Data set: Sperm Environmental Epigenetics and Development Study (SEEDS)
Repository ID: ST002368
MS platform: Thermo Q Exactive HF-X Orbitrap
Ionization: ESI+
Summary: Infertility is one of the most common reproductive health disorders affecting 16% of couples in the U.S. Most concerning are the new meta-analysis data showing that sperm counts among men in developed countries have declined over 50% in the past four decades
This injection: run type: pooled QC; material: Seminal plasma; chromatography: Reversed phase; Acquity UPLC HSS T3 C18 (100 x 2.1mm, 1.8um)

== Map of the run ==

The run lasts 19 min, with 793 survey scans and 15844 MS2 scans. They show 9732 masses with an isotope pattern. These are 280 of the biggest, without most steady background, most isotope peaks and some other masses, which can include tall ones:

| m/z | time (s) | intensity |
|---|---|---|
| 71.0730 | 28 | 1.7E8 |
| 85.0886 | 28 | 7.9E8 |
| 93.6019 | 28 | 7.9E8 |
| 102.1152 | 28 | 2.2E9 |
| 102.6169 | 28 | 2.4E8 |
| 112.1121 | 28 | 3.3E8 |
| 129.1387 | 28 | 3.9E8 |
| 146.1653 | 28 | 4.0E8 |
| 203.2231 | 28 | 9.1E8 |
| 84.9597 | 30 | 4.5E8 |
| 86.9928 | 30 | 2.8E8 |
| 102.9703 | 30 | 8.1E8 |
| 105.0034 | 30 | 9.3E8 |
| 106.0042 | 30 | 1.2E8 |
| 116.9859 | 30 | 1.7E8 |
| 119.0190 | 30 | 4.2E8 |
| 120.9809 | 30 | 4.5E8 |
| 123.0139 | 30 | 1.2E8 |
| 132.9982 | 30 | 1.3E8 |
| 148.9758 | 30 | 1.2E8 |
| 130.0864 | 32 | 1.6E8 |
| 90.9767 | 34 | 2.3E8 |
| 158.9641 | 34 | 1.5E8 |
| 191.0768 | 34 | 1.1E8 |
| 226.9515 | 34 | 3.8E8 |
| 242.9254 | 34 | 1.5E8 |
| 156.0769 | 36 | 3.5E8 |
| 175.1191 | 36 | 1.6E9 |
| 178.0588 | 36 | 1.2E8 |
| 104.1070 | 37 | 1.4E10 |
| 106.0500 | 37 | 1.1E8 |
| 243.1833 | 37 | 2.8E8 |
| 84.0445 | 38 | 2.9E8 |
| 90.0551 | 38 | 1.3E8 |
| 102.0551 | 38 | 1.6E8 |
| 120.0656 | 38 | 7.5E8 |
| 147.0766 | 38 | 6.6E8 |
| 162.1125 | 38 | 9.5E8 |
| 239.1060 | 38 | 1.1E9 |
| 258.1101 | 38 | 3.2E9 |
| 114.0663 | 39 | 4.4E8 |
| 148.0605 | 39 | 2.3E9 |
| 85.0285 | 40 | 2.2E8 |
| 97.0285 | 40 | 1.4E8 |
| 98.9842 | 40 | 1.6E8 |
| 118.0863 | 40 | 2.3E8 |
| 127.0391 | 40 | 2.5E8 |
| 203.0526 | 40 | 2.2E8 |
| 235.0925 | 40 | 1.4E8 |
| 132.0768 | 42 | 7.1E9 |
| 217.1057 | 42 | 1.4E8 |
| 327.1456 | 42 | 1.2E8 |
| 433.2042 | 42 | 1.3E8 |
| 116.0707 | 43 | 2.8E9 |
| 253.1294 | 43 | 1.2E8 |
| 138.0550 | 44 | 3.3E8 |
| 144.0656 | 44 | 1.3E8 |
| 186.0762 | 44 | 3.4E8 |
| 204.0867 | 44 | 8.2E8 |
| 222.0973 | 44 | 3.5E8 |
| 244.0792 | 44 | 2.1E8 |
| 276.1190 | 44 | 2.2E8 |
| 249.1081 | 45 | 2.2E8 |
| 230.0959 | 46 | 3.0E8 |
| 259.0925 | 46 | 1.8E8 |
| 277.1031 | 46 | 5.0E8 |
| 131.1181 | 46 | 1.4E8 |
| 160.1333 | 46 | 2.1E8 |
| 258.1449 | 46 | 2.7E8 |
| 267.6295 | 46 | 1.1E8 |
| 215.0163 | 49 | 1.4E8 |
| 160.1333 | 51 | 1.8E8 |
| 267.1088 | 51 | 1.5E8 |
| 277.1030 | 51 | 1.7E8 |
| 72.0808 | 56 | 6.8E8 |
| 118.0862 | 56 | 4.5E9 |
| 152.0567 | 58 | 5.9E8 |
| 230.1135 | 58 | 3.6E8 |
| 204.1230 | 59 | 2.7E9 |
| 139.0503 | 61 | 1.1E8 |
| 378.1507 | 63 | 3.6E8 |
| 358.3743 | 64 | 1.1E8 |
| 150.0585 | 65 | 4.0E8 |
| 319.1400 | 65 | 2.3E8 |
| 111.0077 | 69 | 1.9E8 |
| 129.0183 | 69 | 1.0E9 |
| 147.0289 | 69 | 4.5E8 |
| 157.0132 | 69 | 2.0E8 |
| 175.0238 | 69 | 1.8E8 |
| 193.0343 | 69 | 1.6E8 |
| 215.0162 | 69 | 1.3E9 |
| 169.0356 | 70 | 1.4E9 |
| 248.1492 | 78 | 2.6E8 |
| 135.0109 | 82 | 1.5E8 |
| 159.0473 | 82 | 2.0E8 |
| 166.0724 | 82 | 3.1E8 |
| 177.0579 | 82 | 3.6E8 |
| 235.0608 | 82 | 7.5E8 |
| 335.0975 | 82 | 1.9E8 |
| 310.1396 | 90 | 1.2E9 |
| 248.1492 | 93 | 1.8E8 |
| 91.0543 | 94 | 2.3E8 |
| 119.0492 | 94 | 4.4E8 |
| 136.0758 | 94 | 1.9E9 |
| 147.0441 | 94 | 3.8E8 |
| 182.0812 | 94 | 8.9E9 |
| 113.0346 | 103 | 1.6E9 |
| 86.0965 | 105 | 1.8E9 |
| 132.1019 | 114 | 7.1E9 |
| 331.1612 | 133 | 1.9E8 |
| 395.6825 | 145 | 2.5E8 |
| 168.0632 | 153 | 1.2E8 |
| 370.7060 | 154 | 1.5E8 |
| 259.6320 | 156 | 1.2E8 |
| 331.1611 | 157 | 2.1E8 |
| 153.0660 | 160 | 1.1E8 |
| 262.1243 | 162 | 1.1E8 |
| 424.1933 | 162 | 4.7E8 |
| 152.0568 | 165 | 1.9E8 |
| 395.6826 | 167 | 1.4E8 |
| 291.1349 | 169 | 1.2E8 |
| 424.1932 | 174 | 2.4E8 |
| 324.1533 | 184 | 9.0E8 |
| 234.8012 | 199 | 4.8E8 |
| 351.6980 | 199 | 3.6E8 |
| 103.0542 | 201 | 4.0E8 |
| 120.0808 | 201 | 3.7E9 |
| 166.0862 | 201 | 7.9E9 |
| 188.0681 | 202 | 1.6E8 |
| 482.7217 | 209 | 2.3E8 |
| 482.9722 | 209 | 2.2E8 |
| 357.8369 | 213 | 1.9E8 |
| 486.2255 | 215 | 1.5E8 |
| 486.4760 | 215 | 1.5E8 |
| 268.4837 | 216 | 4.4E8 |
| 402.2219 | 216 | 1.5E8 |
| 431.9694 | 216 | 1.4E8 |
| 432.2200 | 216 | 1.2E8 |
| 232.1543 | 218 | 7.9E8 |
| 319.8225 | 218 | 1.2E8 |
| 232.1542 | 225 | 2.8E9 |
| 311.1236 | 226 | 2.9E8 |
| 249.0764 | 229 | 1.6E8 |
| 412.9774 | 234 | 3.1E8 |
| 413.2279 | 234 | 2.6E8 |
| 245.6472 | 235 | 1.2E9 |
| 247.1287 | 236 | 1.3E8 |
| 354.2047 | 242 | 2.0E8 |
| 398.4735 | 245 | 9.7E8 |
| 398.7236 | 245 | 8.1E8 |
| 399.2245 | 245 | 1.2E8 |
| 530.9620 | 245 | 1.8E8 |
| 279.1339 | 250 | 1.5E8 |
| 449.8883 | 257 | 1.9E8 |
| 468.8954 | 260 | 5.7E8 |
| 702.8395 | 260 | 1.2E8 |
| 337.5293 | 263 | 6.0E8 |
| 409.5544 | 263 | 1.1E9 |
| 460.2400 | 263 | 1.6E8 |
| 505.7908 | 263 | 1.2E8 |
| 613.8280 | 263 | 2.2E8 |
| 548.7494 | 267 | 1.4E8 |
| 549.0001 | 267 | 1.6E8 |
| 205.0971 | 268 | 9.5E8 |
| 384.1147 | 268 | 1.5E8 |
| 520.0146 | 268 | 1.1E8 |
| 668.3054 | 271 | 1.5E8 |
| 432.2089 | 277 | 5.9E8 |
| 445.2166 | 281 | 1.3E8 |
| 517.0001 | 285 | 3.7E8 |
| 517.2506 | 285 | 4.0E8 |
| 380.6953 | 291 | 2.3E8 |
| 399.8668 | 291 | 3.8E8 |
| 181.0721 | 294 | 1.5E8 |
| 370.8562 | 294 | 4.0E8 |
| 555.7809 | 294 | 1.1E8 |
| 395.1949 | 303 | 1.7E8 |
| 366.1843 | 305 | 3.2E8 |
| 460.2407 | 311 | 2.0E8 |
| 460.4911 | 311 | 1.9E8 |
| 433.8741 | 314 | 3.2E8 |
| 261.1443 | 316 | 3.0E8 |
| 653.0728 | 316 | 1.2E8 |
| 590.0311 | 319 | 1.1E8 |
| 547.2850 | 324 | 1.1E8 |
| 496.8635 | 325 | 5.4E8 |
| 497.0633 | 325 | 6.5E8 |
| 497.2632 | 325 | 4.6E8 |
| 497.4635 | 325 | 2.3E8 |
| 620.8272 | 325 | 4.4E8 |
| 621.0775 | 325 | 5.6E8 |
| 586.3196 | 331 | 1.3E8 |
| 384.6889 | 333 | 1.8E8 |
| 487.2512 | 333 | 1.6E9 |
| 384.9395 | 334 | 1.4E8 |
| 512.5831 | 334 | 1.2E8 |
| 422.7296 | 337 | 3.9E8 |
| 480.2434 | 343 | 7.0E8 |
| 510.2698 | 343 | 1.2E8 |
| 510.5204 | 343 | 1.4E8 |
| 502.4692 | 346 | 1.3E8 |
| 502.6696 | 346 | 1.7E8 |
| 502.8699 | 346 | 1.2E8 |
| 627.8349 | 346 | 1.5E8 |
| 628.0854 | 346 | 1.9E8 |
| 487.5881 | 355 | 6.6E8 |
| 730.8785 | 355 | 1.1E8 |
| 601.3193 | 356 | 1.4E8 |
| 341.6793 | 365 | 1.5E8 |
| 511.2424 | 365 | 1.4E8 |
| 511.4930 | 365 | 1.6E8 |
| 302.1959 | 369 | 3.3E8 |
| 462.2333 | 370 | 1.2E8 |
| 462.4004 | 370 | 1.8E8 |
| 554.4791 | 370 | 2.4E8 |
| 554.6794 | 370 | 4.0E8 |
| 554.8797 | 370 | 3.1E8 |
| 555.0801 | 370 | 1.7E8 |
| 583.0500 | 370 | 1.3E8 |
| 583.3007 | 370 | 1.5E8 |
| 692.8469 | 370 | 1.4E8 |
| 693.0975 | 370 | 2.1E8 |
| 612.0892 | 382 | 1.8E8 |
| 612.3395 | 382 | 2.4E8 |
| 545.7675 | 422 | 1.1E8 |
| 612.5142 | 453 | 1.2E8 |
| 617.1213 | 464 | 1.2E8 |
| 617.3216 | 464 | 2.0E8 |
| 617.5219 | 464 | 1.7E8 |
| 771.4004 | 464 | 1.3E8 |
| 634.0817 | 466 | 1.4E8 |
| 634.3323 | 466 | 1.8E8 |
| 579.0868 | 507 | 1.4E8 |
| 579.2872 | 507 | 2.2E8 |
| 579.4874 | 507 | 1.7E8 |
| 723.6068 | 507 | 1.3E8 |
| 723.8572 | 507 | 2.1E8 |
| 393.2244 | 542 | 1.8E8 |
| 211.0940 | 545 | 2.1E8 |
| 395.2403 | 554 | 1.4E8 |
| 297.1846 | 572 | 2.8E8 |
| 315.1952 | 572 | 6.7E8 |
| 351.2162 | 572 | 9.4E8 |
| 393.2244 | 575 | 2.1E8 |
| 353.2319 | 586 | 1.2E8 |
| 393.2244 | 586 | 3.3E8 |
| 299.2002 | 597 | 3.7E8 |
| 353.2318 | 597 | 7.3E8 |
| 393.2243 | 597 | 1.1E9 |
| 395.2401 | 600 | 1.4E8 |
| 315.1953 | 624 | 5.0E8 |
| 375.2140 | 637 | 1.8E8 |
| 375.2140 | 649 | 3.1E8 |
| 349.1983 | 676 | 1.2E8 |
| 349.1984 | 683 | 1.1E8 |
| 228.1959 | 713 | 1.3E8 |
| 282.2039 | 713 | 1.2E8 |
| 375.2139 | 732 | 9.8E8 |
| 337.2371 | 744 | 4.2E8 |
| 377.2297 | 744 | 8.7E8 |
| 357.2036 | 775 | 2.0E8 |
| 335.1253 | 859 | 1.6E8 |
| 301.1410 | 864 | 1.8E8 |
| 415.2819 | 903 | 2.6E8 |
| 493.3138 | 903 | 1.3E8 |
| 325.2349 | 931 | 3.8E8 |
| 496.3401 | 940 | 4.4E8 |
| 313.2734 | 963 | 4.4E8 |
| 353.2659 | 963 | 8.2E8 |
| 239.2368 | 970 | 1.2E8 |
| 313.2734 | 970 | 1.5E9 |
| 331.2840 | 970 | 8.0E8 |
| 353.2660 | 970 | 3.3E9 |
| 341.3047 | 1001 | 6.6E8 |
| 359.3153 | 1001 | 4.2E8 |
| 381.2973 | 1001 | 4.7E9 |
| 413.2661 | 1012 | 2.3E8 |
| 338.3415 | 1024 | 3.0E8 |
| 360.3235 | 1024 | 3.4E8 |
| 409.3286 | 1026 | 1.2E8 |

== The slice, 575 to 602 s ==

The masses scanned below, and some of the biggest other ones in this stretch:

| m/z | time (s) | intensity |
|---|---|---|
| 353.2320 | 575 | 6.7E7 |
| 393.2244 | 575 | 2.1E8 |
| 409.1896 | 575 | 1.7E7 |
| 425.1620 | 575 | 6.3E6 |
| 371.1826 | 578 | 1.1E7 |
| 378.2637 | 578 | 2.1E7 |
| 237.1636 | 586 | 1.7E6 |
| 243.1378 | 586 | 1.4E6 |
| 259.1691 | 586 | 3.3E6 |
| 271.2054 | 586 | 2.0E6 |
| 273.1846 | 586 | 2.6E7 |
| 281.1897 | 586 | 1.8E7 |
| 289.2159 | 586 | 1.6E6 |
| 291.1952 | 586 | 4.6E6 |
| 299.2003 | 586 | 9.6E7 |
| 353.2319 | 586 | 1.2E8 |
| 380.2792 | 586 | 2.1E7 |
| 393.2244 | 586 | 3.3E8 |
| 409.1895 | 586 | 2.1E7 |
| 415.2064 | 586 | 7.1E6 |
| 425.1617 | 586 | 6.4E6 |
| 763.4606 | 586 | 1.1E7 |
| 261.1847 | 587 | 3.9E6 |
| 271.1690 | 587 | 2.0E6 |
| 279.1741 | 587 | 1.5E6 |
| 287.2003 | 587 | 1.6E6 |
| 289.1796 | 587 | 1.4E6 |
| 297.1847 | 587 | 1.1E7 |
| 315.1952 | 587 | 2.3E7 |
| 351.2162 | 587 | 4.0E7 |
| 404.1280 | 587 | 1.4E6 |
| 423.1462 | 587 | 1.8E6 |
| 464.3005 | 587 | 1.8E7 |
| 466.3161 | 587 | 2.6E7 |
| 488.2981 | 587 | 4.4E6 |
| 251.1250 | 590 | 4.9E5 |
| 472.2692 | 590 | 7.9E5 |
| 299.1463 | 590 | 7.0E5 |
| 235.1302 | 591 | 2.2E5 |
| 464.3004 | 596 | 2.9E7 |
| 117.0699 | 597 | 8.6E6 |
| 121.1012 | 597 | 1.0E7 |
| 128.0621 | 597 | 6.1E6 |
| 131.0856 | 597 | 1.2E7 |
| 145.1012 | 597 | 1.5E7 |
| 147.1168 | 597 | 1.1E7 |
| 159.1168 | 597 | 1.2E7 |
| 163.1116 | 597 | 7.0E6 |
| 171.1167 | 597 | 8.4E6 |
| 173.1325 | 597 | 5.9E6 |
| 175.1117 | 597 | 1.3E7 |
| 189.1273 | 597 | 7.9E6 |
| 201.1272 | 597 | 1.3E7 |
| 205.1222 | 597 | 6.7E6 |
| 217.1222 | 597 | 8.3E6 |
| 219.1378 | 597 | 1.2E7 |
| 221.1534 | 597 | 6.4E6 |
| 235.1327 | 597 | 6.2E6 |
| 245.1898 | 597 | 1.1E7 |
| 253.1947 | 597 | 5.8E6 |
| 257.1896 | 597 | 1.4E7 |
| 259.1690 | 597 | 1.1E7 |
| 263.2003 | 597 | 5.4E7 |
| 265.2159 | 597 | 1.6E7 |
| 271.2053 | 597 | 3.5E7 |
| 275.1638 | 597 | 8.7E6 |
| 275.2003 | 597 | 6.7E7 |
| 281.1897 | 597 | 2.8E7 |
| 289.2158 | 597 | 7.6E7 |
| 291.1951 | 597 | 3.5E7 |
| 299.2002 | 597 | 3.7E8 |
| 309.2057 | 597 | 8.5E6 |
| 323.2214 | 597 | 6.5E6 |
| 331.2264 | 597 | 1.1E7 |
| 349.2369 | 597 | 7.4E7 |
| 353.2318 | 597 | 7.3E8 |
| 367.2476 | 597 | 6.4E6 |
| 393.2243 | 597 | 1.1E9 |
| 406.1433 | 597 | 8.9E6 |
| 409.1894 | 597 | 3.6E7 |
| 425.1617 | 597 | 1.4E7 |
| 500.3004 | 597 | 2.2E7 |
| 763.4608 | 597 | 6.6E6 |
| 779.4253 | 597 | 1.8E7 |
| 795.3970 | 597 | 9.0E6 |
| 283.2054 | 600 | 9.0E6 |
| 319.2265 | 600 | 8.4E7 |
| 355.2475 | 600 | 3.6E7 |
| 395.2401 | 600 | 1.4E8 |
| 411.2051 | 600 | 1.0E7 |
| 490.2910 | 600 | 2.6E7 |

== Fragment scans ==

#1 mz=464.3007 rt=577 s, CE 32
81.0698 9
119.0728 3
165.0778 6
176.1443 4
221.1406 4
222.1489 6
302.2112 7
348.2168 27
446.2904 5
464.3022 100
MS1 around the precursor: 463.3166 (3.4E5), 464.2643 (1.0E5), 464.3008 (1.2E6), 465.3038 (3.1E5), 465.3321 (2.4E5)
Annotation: Ion formula C26H42NO6+; adduct and structure open. (p = 0.97).
Annotated peaks: 464.3022 C26H42NO6+ precursor; 446.2904 C26H40NO5+ (loss of H2O); 348.2168 C20H30NO4+; 302.2112 C19H28NO2+; 222.1489 C13H20NO2+; 176.1443 C12H18N+; 165.0778 C9H11NO2+•; 119.0728 C8H9N+•; 81.0698 C6H9+

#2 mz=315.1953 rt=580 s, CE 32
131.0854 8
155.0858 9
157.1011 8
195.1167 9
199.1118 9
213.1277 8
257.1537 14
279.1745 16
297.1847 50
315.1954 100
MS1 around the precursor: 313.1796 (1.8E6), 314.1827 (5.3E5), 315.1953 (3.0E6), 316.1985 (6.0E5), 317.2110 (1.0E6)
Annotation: Ion formula C20H27O3+; adduct and structure open. (p = 1.00).
Annotated peaks: 315.1954 C20H27O3+ precursor; 297.1847 C20H25O2+ (loss of H2O); 279.1745 C20H23O+ (loss of 2 H2O); 257.1537 C17H21O2+ (loss of C3H6O); 213.1277 C15H17O+; 199.1118 C14H15O+; 195.1167 C15H15+; 157.1011 C12H13+; 155.0858 C12H11+; 131.0854 C10H11+

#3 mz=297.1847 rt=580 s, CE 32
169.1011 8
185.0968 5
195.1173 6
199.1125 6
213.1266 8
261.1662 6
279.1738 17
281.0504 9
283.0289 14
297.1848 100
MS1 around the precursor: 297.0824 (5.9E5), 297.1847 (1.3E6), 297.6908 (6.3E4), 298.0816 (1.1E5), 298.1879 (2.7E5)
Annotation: Appears at about the same time as scan 2, which has this ion among its fragments, so it may be a piece broken off in the ion source. Going by this scan only: Ion formula C20H25O2+; adduct and structure open. (p = 1.00).
Annotated peaks: 297.1848 C20H25O2+ precursor; 279.1738 C20H23O+ (loss of H2O); 213.1266 C15H17O+ (loss of C5H8O); 199.1125 C14H15O+ (loss of C6H10O); 195.1173 C15H15+; 185.0968 C13H13O+; 169.1011 C13H13+

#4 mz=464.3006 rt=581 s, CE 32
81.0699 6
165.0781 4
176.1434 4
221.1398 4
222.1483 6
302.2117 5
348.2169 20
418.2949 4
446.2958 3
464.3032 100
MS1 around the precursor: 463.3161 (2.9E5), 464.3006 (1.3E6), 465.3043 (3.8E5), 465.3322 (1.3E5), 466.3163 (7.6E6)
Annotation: Ion formula C26H42NO6+; adduct and structure open. (p = 0.97).
Annotated peaks: 464.3032 C26H42NO6+ precursor; 418.2949 C25H40NO4+ (loss of CH2O2); 348.2169 C20H30NO4+; 302.2117 C19H28NO2+; 222.1483 C13H20NO2+; 176.1434 C12H18N+; 165.0781 C9H11NO2+•; 81.0699 C6H9+

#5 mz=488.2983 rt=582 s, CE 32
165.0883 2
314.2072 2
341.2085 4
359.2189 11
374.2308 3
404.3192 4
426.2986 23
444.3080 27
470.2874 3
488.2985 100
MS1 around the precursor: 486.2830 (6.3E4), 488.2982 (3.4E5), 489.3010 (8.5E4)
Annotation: Likely formula C26H43NO6 ([M+Na]+, ion C26H43NNaO6+). (p = 0.86).
Annotated peaks: 488.2985 C26H43NNaO6+ precursor; 470.2874 C26H41NNaO5+ (loss of H2O); 444.3080 C25H43NNaO4+ (loss of CO2); 426.2986 C25H41NNaO3+ (loss of CH2O3); 374.2308 C20H33NNaO4+; 359.2189 C20H32NaO4+; 341.2085 C20H30NaO3+; 165.0883 C8H14NaO2+

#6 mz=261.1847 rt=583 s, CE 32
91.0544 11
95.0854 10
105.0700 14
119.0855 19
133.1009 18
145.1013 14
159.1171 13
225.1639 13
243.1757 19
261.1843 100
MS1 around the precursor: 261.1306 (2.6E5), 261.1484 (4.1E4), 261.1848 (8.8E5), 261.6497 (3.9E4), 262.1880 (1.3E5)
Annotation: A weak lead: FA 17:4;O, C17H26O3, [M+H-H2O]+. (p = 0.51).
Annotated peaks: 261.1843 C17H25O2+ precursor; 225.1639 C17H21+ (loss of 2 H2O); 159.1171 C12H15+; 145.1013 C11H13+; 133.1009 C10H13+; 119.0855 C9H11+; 105.0700 C8H9+; 95.0854 C7H11+; 91.0544 C7H7+

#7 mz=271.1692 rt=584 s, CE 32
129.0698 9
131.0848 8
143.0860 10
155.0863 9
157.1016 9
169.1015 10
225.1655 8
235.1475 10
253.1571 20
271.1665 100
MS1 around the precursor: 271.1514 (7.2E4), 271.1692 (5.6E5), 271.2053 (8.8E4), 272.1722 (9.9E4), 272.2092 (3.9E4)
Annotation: Mass differences fit 2 H2O to 235.1475. By mass alone: 169.1015 C13H13+, 157.1016 C12H13+, 143.0860 C11H11+, 129.0698 C10H9+. No confident formula. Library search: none.

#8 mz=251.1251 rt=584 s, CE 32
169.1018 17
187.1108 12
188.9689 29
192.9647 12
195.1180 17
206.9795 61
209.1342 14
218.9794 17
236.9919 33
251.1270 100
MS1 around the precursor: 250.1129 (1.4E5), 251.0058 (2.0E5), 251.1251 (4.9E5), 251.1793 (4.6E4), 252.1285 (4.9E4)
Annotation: No confident formula. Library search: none.

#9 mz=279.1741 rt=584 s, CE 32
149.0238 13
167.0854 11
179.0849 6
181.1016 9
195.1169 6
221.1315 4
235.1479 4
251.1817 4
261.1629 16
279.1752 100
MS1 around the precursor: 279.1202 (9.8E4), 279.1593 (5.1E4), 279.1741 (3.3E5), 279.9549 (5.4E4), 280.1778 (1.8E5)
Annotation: Elutes with scan 2, whose fragments include this mass, so it may be a piece broken off in the ion source. Without that clue: Mass differences fit H2O to 261.1629. No confident formula. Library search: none.

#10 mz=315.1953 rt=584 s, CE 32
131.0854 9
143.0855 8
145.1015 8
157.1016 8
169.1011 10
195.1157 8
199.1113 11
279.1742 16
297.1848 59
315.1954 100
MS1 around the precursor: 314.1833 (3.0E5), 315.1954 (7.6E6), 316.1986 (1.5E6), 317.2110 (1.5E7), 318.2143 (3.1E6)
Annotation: Ion formula C20H27O3+; adduct and structure open. (p = 1.00).
Annotated peaks: 315.1954 C20H27O3+ precursor; 297.1848 C20H25O2+ (loss of H2O); 279.1742 C20H23O+ (loss of 2 H2O); 199.1113 C14H15O+; 169.1011 C13H13+; 157.1016 C12H13+; 145.1015 C11H13+; 143.0855 C11H11+; 131.0854 C10H11+

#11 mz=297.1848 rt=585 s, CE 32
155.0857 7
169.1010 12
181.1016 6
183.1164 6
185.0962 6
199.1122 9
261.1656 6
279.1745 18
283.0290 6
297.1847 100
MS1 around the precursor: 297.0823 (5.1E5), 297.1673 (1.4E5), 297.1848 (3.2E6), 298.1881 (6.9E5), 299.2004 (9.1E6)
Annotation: Elutes with scan 2, whose fragments include this mass, so it may be a piece formed before the scan. Without that clue: Ion formula C20H25O2+; adduct and structure open. (p = 1.00).
Annotated peaks: 297.1847 C20H25O2+ precursor; 279.1745 C20H23O+ (loss of H2O); 199.1122 C14H15O+ (loss of C6H10O); 185.0962 C13H13O+; 183.1164 C14H15+; 181.1016 C14H13+; 169.1010 C13H13+; 155.0857 C12H11+

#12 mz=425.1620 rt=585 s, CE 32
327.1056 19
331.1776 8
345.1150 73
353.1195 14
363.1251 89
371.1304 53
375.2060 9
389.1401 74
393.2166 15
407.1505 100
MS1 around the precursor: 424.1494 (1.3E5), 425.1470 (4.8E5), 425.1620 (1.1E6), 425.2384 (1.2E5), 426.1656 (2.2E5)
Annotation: Mass differences fit 2 H2O to 389.1401, 3 H2O to 371.1304. Ranked ion formulas (unconfirmed): C20H26N4NaO3S+, score 0.11. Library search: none.

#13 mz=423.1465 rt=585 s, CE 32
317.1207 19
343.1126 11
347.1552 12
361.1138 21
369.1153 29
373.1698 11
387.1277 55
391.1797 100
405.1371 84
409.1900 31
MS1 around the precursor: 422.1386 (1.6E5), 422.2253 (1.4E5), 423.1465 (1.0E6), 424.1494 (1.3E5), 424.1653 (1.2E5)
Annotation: Mass differences fit H2O to 405.1371, 3 H2O to 369.1153. No confident formula. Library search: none.

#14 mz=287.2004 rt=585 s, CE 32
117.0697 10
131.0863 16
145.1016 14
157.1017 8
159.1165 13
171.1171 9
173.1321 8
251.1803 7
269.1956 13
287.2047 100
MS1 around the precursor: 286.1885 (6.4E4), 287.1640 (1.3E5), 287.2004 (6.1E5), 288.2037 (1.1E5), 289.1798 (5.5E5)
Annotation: Mass differences fit 2 H2O to 251.1803. By mass alone: 173.1321 C13H17+, 171.1171 C13H15+, 159.1165 C12H15+, 157.1017 C12H13+, 145.1016 C11H13+, 117.0697 C9H9+. No confident formula. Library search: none.

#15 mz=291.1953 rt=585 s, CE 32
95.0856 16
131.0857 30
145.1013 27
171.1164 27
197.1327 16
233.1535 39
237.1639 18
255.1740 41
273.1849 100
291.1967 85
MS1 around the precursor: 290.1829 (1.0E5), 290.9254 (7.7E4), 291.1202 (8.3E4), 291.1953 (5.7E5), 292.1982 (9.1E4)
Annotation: Ion formula C18H27O3+; adduct and structure open. (p = 1.00).
Annotated peaks: 291.1967 C18H27O3+ precursor; 273.1849 C18H25O2+ (loss of H2O); 255.1740 C18H23O+ (loss of 2 H2O); 237.1639 C18H21+ (loss of 3 H2O); 233.1535 C15H21O2+ (loss of C3H6O); 197.1327 C15H17+; 171.1164 C13H15+; 145.1013 C11H13+; 131.0857 C10H11+; 95.0856 C7H11+
Ranked candidates for C18H26O3 [M+H]+: Ecklonialactone A, CCC1OC(=O)CCCCC=CCC=CC2C1CC1OC12: 0.27; other: 0.73

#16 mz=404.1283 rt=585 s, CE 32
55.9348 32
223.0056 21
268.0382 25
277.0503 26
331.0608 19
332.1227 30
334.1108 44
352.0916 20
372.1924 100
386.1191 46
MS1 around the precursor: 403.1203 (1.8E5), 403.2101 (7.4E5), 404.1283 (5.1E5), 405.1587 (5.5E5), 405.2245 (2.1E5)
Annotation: Reads as iron adduct ion (FeC17H31NO4Cl+). This scan alone may not settle the call. (p = 0.80)

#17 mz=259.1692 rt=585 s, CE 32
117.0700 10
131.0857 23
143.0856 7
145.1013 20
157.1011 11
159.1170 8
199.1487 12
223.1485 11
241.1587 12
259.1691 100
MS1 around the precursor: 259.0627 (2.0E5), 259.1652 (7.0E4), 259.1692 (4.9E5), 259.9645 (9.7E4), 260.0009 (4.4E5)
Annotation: Ion formula C17H23O2+; adduct and structure open. (p = 1.00).
Annotated peaks: 259.1691 C17H23O2+ precursor; 241.1587 C17H21O+ (loss of H2O); 223.1485 C17H19+ (loss of 2 H2O); 199.1487 C15H19+ (loss of C2H4O2); 159.1170 C12H15+; 157.1011 C12H13+; 145.1013 C11H13+; 143.0856 C11H11+; 131.0857 C10H11+; 117.0700 C9H9+

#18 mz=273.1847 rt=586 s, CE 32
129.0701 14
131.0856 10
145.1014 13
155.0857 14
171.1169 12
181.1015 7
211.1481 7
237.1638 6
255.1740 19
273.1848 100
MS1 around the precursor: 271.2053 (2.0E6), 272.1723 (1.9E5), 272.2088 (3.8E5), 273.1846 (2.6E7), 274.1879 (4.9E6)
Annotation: Ion formula C18H25O2+; adduct and structure open. (p = 1.00).
Annotated peaks: 273.1848 C18H25O2+ precursor; 255.1740 C18H23O+ (loss of H2O); 237.1638 C18H21+ (loss of 2 H2O); 211.1481 C16H19+ (loss of C2H6O2); 171.1169 C13H15+; 155.0857 C12H11+; 145.1014 C11H13+; 131.0856 C10H11+; 129.0701 C10H9+

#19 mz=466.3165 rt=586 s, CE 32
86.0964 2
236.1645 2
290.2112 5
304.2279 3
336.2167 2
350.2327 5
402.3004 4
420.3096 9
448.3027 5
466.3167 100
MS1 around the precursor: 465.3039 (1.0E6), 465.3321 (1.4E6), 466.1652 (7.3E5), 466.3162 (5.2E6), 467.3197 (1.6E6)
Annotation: Comes out with scan 5, and the two masses fit one molecule, C26H43NO6, as [M+Na]+ there and [M+H]+ here. So this ion is probably C26H44NO6+.
Annotated peaks: 466.3167 C26H44NO6+ precursor; 420.3096 C25H42NO4+ (loss of CH2O2); 402.3004 C25H40NO3+ (loss of CH2O2 + H2O); 350.2327 C20H32NO4+; 336.2167 C19H30NO4+; 304.2279 C19H30NO2+; 290.2112 C18H28NO2+; 236.1645 C14H22NO2+; 86.0964 C5H12N+

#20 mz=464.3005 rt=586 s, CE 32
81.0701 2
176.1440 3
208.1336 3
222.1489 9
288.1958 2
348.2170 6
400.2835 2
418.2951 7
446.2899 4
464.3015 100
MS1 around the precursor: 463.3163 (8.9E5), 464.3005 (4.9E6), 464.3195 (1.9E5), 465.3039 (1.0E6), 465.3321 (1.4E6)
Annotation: Ion formula C26H42NO6+; adduct and structure open. (p = 0.99).
Annotated peaks: 464.3015 C26H42NO6+ precursor; 446.2899 C26H40NO5+ (loss of H2O); 418.2951 C25H40NO4+ (loss of CH2O2); 400.2835 C25H38NO3+ (loss of CH2O2 + H2O); 348.2170 C20H30NO4+; 288.1958 C18H26NO2+; 222.1489 C13H20NO2+; 208.1336 C12H18NO2+; 176.1440 C12H18N+; 81.0701 C6H9+

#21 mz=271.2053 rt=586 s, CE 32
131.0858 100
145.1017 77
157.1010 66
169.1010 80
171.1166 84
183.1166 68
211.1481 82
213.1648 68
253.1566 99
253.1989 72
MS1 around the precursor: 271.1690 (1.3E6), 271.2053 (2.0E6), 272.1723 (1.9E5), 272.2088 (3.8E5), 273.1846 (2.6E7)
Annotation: By mass alone: 171.1166 C13H15+, 169.1010 C13H13+, 157.1010 C12H13+, 145.1017 C11H13+, 131.0858 C10H11+. No confident formula. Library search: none.

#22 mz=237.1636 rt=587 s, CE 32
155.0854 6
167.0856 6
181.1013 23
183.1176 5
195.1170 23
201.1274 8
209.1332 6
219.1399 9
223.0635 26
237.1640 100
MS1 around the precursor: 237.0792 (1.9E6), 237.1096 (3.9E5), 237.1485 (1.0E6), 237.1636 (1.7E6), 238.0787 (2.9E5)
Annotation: Ion formula C18H21+; adduct and structure open. Possibly formed in the source. (p = 0.98) The spectrum may be mixed.
Annotated peaks: 237.1640 C18H21+ precursor; 209.1332 C16H17+ (loss of C2H4); 195.1170 C15H15+ (loss of C3H6); 183.1176 C14H15+ (loss of C4H6); 181.1013 C14H13+ (loss of C4H8); 167.0856 C13H11+ (loss of C5H10); 155.0854 C12H11+ (loss of C6H10)

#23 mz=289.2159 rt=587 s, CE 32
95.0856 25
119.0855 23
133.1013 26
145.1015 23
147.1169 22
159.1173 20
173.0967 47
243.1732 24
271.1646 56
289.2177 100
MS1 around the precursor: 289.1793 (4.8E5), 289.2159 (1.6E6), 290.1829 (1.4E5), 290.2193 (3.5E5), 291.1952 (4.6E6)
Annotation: Ion formula C19H29O2+; adduct and structure open. (p = 1.00).
Annotated peaks: 289.2177 C19H29O2+ precursor; 173.0967 C12H13O+; 159.1173 C12H15+; 147.1169 C11H15+; 145.1015 C11H13+; 133.1013 C10H13+; 119.0855 C9H11+; 95.0856 C7H11+

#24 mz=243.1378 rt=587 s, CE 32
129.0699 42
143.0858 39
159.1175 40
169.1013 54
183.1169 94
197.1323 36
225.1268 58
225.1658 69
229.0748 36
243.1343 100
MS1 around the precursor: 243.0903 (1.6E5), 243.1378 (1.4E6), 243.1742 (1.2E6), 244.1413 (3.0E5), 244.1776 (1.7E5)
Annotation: Ion formula C16H19O2+; adduct and structure open. (p = 0.98).
Annotated peaks: 225.1268 C16H17O+ (loss of H2O); 197.1323 C15H17+ (loss of CH2O2); 183.1169 C14H15+ (loss of C2H4O2); 169.1013 C13H13+ (loss of C3H6O2); 159.1175 C12H15+ (loss of C4H4O2); 143.0858 C11H11+; 129.0699 C10H9+

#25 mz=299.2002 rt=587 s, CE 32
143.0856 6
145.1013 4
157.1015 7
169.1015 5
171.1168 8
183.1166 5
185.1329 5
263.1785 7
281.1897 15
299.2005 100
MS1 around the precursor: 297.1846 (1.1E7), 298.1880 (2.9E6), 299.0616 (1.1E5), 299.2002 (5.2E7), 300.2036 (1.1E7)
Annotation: Ion formula C20H27O2+; adduct and structure open. (p = 1.00).
Annotated peaks: 299.2005 C20H27O2+ precursor; 281.1897 C20H25O+ (loss of H2O); 185.1329 C14H17+; 183.1166 C14H15+; 171.1168 C13H15+; 169.1015 C13H13+; 157.1015 C12H13+; 145.1013 C11H13+; 143.0856 C11H11+

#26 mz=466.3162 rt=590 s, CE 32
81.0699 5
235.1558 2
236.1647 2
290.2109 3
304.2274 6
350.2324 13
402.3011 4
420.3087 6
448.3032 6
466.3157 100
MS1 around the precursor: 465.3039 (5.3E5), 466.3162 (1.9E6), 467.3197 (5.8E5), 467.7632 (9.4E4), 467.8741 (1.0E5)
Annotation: Comes out with scan 5, and the two masses fit one molecule, C26H43NO6, as [M+Na]+ there and [M+H]+ here. So this ion is probably C26H44NO6+.
Annotated peaks: 466.3157 C26H44NO6+ precursor; 402.3011 C25H40NO3+ (loss of CH2O2 + H2O); 350.2324 C20H32NO4+; 304.2274 C19H30NO2+; 290.2109 C18H28NO2+; 236.1647 C14H22NO2+; 81.0699 C6H9+

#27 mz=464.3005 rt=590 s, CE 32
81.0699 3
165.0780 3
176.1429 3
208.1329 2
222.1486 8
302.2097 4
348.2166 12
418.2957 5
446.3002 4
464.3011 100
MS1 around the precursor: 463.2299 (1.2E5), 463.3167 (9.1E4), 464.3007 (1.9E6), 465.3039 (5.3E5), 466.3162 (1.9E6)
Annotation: Ion formula C26H42NO6+; adduct and structure open. (p = 0.97).
Annotated peaks: 464.3011 C26H42NO6+ precursor; 418.2957 C25H40NO4+ (loss of CH2O2); 348.2166 C20H30NO4+; 222.1486 C13H20NO2+; 208.1329 C12H18NO2+; 176.1429 C12H18N+; 165.0780 C9H11NO2+•; 81.0699 C6H9+

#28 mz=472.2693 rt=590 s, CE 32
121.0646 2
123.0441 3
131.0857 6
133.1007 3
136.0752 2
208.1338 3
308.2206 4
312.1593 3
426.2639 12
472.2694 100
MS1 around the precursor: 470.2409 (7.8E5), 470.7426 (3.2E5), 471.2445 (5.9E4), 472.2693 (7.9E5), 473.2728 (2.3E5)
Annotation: Ion formula C27H38NO6+; adduct and structure open. (p = 0.99). Class: Carboxylic acids and derivatives.
Annotated peaks: 472.2694 C27H38NO6+ precursor; 426.2639 C26H36NO4+ (loss of CH2O2); 312.1593 C19H22NO3+; 208.1338 C12H18NO2+; 136.0752 C8H10NO+; 133.1007 C10H13+; 131.0857 C10H11+; 123.0441 C7H7O2+; 121.0646 C8H9O+

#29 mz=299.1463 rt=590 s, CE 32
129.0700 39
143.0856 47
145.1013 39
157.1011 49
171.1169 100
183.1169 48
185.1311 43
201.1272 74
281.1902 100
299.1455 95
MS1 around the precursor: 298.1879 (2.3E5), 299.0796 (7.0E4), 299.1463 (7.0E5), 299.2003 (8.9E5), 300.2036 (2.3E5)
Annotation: By mass alone: 171.1169 C13H15+, 157.1011 C12H13+, 145.1013 C11H13+, 143.0856 C11H11+, 129.0700 C10H9+. No confident formula. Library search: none. The spectrum may be mixed.

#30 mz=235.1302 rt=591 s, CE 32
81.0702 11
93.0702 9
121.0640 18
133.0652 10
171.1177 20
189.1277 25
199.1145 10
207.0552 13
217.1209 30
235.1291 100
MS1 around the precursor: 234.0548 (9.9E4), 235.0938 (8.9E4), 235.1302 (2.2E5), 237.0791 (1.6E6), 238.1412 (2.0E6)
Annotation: Mass differences fit H2O to 217.1209. By mass alone: 93.0702 C7H9+, 81.0702 C6H9+. No confident formula. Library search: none. The spectrum may be mixed.

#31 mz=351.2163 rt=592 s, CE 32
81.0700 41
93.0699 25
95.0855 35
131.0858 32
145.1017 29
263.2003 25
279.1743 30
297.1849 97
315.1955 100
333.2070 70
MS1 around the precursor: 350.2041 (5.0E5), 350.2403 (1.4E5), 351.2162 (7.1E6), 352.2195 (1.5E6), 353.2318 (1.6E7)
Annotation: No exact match. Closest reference: PGB1, CCCCCC(O)C=CC1=C(CCCCCCC(=O)O)C(=O)CC1 ([M+H]+ 337.2373), shifted by +13.9793 (+O -H2). 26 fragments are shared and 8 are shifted. Formula C20H30O5, [M+H]+. Treat the relationship as a lead only.
Annotated peaks: 333.2070 C20H29O4+ (loss of H2O); 315.1955 C20H27O3+ (loss of 2 H2O); 297.1849 C20H25O2+ (loss of 3 H2O); 145.1017 C11H13+; 131.0858 C10H11+; 95.0855 C7H11+; 93.0699 C7H9+; 81.0700 C6H9+

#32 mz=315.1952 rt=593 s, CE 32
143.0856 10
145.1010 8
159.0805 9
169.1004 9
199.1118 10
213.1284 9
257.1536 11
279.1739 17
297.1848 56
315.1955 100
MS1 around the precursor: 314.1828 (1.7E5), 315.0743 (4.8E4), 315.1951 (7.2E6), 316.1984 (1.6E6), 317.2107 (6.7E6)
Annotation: Elutes with scan 31, and together they fit one molecule, C20H30O5, as [M+H]+ there and [M+H-2H2O]+ here. So this ion is probably C20H27O3+.
Annotated peaks: 315.1955 C20H27O3+ precursor; 297.1848 C20H25O2+ (loss of H2O); 279.1739 C20H23O+ (loss of 2 H2O); 213.1284 C15H17O+; 199.1118 C14H15O+; 169.1004 C13H13+; 159.0805 C11H11O+; 145.1010 C11H13+; 143.0856 C11H11+

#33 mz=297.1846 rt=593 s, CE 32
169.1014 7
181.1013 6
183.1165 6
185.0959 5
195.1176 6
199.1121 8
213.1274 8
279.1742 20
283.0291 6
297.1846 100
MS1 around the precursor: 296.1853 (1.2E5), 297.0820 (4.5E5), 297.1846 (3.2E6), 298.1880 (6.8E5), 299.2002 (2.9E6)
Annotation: Comes out with scan 31, whose fragments include this mass, so it may be a piece broken off in the ion source. Without that clue: Ion formula C20H25O2+; adduct and structure open. (p = 1.00).
Annotated peaks: 297.1846 C20H25O2+ precursor; 279.1742 C20H23O+ (loss of H2O); 213.1274 C15H17O+ (loss of C5H8O); 199.1121 C14H15O+ (loss of C6H10O); 195.1176 C15H15+; 185.0959 C13H13O+; 183.1165 C14H15+; 181.1013 C14H13+; 169.1014 C13H13+

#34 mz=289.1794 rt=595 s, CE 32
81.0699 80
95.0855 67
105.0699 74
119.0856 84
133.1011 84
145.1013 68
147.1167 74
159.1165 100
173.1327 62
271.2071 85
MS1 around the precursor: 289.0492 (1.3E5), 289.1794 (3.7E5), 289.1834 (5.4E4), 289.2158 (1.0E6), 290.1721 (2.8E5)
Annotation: Ion formula C18H25O3+; adduct and structure open. This scan alone may not settle the call. (p = 0.96) The spectrum may be mixed.
Annotated peaks: 173.1327 C13H17+; 159.1165 C12H15+; 147.1167 C11H15+; 145.1013 C11H13+; 133.1011 C10H13+; 119.0856 C9H11+; 105.0699 C8H9+; 95.0855 C7H11+; 81.0699 C6H9+

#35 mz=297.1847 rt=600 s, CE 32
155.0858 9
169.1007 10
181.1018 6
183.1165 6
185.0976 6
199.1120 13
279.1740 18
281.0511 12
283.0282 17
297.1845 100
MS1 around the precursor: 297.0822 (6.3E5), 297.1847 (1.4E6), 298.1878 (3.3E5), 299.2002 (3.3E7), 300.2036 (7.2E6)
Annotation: Comes out with scan 31, whose fragments include this mass, so it may be a piece broken off in the ion source. Going by this scan only: Ion formula C20H25O2+; adduct and structure open. (p = 1.00).
Annotated peaks: 297.1845 C20H25O2+ precursor; 279.1740 C20H23O+ (loss of H2O); 199.1120 C14H15O+ (loss of C6H10O); 183.1165 C14H15+; 181.1018 C14H13+; 169.1007 C13H13+; 155.0858 C12H11+

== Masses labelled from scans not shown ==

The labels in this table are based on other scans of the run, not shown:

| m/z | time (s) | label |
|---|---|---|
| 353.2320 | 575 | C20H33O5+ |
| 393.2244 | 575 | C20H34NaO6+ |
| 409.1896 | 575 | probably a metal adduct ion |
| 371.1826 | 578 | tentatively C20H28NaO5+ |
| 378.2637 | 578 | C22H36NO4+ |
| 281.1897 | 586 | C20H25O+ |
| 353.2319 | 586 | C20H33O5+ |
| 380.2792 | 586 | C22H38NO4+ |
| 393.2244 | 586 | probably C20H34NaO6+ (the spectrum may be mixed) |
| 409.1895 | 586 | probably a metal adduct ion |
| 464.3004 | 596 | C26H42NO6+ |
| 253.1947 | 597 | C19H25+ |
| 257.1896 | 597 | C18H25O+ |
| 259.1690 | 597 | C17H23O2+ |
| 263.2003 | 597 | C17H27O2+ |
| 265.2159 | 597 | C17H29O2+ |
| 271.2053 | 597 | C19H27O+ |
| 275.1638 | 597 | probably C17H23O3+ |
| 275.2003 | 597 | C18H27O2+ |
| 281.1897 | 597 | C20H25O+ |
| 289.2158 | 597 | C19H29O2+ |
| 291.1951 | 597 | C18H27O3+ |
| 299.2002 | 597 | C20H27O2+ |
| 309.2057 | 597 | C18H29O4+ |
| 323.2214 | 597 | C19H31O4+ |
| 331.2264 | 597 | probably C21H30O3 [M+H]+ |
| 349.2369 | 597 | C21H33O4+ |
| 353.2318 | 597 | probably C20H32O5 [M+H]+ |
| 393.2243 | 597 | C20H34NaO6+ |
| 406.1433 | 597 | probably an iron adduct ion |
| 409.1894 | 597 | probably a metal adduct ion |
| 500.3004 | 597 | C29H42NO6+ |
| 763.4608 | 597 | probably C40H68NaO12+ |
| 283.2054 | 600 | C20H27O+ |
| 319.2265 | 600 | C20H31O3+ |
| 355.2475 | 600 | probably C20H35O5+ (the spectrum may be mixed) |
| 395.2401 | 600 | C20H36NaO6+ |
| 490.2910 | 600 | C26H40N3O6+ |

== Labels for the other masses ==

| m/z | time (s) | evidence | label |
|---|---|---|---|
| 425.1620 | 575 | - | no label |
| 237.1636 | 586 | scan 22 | probably C18H21+ (the spectrum may be mixed) |
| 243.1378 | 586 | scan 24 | C16H19O2+ |
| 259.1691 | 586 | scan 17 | C17H23O2+ |
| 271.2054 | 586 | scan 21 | no label |
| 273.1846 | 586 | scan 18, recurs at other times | C18H25O2+ (perhaps background, or a peak's tail) |
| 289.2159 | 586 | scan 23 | C19H29O2+ |
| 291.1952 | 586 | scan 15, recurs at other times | C18H27O3+ (perhaps background, or a peak's tail) |
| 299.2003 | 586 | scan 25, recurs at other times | C20H27O2+ (perhaps background, or a peak's tail) |
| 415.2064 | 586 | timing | probably [M+2Na-H]+ of the molecule that gives 393.2244 (C20H34O6) |
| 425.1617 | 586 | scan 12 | no label |
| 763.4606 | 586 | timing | probably [2M+Na]+ of the molecule that gives 393.2244 (C20H34O6) |
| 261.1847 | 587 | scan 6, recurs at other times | tentatively FA 17:4;O, C17H26O3 [M+H-H2O]+ (perhaps background, or a peak's tail) |
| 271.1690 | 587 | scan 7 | no label |
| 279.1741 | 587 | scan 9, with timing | probably an in-source fragment of the molecule that gives 351.2162 (C20H30O5) |
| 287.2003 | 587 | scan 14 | no label |
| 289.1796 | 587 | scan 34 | probably C18H25O3+ (the spectrum may be mixed) |
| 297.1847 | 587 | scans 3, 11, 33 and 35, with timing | C20H25O2+, probably an in-source fragment of the molecule that gives 351.2162 (C20H30O5) |
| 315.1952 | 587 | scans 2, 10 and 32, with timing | probably [M+H-2H2O]+ of the molecule that gives 351.2162 (C20H30O5) |
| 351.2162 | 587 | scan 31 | probably C20H30O5 [M+H]+ |
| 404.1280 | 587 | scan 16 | probably an iron adduct ion |
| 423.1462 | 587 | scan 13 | no label |
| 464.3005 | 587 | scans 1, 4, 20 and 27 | C26H42NO6+ |
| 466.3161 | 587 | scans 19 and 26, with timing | probably [M+H]+ of the molecule that gives 488.2981 (C26H43NO6) |
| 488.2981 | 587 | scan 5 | probably C26H43NO6 [M+Na]+ |
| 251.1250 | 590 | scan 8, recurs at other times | no label (perhaps background, or a peak's tail) |
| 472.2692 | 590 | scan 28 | C27H38NO6+ |
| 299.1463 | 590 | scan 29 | no label |
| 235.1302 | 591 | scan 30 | no label |
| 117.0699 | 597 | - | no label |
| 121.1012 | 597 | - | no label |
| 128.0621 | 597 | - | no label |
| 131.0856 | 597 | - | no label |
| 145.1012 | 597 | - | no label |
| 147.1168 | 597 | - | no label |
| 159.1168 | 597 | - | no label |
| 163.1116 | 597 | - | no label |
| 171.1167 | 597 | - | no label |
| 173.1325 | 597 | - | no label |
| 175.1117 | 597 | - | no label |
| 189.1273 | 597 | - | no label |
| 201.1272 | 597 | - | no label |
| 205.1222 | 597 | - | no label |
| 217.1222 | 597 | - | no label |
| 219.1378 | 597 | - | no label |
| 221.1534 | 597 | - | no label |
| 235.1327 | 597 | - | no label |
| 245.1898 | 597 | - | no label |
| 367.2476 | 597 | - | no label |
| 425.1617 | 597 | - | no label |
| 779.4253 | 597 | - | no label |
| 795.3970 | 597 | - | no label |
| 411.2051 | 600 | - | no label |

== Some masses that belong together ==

- At 586 s, 3 masses probably come from one molecule, C20H34O6: 393.2244 [M+Na]+, 415.2064 [M+2Na-H]+ and 763.4606 [2M+Na]+.
- At 587 s, 4 masses probably come from one molecule, C20H30O5: 351.2162 [M+H]+, 315.1952 [M+H-2H2O]+, 279.1741 fragment and 297.1847 fragment.
- At 587 s, 2 masses probably come from one molecule, C26H43NO6: 488.2981 [M+Na]+ and 466.3161 [M+H]+.